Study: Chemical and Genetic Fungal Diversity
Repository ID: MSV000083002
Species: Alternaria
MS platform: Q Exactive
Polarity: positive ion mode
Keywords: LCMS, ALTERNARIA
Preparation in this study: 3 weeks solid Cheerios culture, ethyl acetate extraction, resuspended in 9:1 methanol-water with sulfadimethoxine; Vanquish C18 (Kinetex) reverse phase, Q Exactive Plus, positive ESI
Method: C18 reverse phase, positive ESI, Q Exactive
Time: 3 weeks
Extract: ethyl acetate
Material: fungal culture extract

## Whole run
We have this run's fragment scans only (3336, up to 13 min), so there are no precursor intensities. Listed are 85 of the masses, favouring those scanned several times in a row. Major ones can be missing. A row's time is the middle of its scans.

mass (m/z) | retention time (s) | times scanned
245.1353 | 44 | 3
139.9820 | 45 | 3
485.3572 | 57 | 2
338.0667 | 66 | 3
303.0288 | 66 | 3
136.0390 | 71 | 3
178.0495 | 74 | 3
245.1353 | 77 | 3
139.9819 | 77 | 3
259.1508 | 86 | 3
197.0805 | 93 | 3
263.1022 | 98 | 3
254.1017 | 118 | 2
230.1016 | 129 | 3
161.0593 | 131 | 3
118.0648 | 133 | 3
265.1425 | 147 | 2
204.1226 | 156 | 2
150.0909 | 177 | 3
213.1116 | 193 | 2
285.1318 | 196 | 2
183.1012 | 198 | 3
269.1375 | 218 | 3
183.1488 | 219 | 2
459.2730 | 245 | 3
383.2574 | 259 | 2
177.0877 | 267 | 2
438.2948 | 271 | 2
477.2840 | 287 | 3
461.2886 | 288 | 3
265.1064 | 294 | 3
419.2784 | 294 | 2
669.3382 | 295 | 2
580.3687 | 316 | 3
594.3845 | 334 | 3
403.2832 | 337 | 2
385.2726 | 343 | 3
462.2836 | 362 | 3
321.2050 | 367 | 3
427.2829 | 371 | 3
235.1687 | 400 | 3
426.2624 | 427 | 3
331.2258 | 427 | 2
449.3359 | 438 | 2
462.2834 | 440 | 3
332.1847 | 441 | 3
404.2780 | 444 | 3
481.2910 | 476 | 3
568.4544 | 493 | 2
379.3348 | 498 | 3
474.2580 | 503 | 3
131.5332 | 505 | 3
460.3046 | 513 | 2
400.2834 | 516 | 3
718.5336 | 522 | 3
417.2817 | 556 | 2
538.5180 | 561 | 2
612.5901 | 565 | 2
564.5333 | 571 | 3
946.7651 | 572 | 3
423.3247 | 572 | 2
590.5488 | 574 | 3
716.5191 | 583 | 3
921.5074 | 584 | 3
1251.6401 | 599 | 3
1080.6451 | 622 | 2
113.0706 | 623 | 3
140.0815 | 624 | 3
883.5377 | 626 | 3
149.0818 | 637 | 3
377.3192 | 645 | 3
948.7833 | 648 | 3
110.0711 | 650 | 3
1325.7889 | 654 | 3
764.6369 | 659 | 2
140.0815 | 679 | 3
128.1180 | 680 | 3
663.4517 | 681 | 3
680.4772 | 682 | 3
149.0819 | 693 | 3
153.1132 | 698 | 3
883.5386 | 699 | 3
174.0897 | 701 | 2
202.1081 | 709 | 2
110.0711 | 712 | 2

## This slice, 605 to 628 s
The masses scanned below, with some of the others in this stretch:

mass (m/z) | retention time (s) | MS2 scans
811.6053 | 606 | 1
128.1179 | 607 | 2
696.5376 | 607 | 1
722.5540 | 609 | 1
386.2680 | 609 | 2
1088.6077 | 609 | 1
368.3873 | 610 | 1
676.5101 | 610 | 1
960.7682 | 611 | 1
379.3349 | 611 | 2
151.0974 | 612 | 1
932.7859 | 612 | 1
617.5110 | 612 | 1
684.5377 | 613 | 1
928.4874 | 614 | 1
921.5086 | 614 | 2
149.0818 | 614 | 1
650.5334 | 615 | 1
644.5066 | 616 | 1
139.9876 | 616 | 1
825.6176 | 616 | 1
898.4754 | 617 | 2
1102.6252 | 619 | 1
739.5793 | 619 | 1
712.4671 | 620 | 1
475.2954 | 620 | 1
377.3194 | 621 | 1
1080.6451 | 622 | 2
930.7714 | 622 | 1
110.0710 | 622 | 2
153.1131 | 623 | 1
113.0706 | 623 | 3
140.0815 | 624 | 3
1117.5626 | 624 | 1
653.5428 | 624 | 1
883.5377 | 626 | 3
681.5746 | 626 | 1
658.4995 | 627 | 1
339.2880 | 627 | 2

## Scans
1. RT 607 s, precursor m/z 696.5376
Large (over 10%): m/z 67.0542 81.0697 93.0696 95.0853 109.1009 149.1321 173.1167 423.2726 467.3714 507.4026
Tentative composition C40H74NO8+.
Assigned peaks:
- 507.4026 C31H55O5+
- 467.3714 C28H51O5+
- 423.2726 C24H39O6+
- 173.1167 C9H17O3+
- 149.1321 C11H17+
- 109.1009 C8H13+
- 95.0853 C7H11+
- 93.0696 C7H9+
- 81.0697 C6H9+
- 67.0542 C5H7+

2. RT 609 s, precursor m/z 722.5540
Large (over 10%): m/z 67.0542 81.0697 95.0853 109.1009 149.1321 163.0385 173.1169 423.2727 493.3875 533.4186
Tentative composition C42H76NO8+.
Assigned peaks:
- 533.4186 C33H57O5+
- 493.3875 C30H53O5+
- 423.2727 C24H39O6+
- 173.1169 C9H17O3+
- 163.0385 C9H7O3+
- 149.1321 C11H17+
- 109.1009 C8H13+
- 95.0853 C7H11+
- 81.0697 C6H9+
- 67.0542 C5H7+

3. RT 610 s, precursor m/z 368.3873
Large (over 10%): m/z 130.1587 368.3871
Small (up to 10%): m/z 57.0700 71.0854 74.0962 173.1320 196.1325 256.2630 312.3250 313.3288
[M+H]+ of C24H49NO; a weak lead is N,N-dibutylhexadecanamide, CCCCCCCCCCCCCCCC(=O)N(CCCC)CCCC or something close to it. Class: Fatty Acyls.
Assigned peaks:
- 368.3871 C24H50NO+ (precursor)
- 312.3250 C20H42NO+
- 256.2630 C16H34NO+
- 130.1587 C8H20N+
- 74.0962 C4H12N+
- 71.0854 C5H11+
- 57.0700 C4H9+

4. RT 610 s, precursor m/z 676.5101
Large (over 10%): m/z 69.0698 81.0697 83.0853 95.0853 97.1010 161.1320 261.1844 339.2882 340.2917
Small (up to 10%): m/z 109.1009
Ranked ion formulas (unconfirmed): C38H71NNaO7+, score 0.10. Fragments with one fitting formula: 161.1320 C12H17+, 109.1009 C8H13+, 97.1010 C7H13+, 95.0853 C7H11+, 83.0853 C6H11+, 81.0697 C6H9+, 69.0698 C5H9+.

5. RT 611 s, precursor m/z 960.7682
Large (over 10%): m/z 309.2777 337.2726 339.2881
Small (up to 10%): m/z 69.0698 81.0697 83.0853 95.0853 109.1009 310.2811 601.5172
Fragments with one fitting formula: 95.0853 C7H11+, 83.0853 C6H11+, 81.0697 C6H9+.

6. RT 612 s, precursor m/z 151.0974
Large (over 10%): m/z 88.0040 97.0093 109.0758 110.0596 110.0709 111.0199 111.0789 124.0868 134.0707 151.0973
Tentative composition C7H11N4+.
Assigned peaks:
- 151.0973 C7H11N4+ (precursor)
- 134.0707 C7H8N3+
- 124.0868 C6H10N3+
- 110.0709 C5H8N3+
- 109.0758 C6H9N2+

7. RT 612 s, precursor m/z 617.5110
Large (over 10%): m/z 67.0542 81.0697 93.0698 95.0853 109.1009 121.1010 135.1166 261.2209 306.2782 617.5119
Tentative composition C39H69O5+.
Assigned peaks:
- 617.5119 C39H69O5+ (precursor)
- 261.2209 C18H29O+
- 135.1166 C10H15+
- 121.1010 C9H13+
- 109.1009 C8H13+
- 95.0853 C7H11+
- 93.0698 C7H9+
- 81.0697 C6H9+
- 67.0542 C5H7+

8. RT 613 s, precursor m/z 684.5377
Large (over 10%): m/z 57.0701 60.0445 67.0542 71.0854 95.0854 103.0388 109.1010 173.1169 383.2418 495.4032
Tentative composition C39H74NO8+.
Assigned peaks:
- 495.4032 C30H55O5+
- 383.2418 C21H35O6+
- 173.1169 C9H17O3+
- 109.1010 C8H13+
- 103.0388 C4H7O3+
- 95.0854 C7H11+
- 71.0854 C5H11+
- 67.0542 C5H7+
- 57.0701 C4H9+

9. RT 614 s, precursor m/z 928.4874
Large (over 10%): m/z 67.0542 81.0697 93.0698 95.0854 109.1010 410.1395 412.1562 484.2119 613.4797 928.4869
Fragments with one fitting formula: 109.1010 C8H13+, 95.0854 C7H11+, 93.0698 C7H9+, 81.0697 C6H9+, 67.0542 C5H7+.

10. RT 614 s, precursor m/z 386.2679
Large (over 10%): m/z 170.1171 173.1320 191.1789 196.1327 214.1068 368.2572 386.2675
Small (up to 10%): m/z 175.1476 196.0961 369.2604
Ion C24H36NO3+, likely [M+H]+ of C24H35NO3; structure open.
Assigned peaks:
- 386.2675 C24H36NO3+ (precursor)
- 368.2572 C24H34NO2+
- 196.1327 C11H18NO2+
- 196.0961 C10H14NO3+
- 191.1789 C14H23+
- 175.1476 C13H19+
- 173.1320 C13H17+
- 170.1171 C9H16NO2+

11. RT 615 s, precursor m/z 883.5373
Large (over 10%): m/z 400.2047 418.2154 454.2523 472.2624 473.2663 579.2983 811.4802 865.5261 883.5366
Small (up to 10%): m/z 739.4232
Neutral losses: H2O to 865.5261.

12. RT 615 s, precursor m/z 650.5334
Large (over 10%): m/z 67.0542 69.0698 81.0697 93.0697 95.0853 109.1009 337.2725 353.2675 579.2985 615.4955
Tentative composition C39H72NO6+.
Assigned peaks:
- 615.4955 C39H67O5+
- 353.2675 C21H37O4+
- 337.2725 C21H37O3+
- 109.1009 C8H13+
- 95.0853 C7H11+
- 93.0697 C7H9+
- 81.0697 C6H9+
- 69.0698 C5H9+
- 67.0542 C5H7+

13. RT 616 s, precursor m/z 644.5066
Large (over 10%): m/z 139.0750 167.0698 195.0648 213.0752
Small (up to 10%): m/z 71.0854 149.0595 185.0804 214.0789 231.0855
Ion C36H70NO8+, likely [M+NH4]+ of C36H66O8; structure open.
Assigned peaks:
- 231.0855 C10H15O6+
- 213.0752 C10H13O5+
- 195.0648 C10H11O4+
- 185.0804 C9H13O4+
- 167.0698 C9H11O3+
- 149.0595 C9H9O2+
- 139.0750 C8H11O2+
- 71.0854 C5H11+

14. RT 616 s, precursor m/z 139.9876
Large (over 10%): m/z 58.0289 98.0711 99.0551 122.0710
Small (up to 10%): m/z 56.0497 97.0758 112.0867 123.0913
Unassigned.

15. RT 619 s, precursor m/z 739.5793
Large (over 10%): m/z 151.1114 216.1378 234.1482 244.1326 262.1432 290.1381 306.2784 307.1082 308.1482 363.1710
Fragments with one fitting formula: 151.1114 C10H15O+.

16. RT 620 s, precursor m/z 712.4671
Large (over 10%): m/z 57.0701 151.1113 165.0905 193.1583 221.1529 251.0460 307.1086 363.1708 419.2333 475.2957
Ranked ion formulas (unconfirmed): C42H67NO6P+, score 0.24. Fragments with one fitting formula: 151.1113 C10H15O+, 57.0701 C4H9+.

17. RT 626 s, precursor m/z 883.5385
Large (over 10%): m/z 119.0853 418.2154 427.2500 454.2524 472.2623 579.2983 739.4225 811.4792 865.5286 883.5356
Neutral losses: H2O to 865.5286. Fragments with one fitting formula: 119.0853 C9H11+.

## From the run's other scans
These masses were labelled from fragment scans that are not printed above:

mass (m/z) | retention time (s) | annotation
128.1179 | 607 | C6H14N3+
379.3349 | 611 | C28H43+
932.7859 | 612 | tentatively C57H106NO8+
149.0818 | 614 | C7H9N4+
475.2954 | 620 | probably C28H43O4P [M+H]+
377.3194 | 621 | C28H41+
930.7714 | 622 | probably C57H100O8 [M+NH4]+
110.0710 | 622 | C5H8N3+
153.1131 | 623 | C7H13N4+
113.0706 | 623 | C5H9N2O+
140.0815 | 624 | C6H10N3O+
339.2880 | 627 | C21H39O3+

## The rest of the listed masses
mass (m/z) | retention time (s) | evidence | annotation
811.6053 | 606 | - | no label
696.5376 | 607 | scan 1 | tentatively C40H74NO8+
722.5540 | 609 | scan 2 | tentatively C42H76NO8+
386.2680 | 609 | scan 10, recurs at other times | probably C24H35NO3 [M+H]+ (perhaps background, or a peak's tail)
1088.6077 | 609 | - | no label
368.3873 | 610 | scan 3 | tentatively N,N-dibutylhexadecanamide or an isomer, C24H49NO [M+H]+, usually a lab contaminant
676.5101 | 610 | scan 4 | no label
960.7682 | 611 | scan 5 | no label
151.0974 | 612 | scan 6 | tentatively C7H11N4+
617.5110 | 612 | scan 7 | tentatively C39H69O5+
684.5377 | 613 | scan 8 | tentatively C39H74NO8+
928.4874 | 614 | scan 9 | no label
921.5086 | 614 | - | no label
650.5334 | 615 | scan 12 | tentatively C39H72NO6+
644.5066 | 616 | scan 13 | probably C36H66O8 [M+NH4]+
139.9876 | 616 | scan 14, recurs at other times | no label (perhaps background, or a peak's tail)
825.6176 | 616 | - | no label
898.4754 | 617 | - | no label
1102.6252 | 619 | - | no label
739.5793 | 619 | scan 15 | no label
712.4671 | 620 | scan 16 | no label
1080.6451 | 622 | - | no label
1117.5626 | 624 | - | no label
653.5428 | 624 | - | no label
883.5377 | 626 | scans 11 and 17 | no label
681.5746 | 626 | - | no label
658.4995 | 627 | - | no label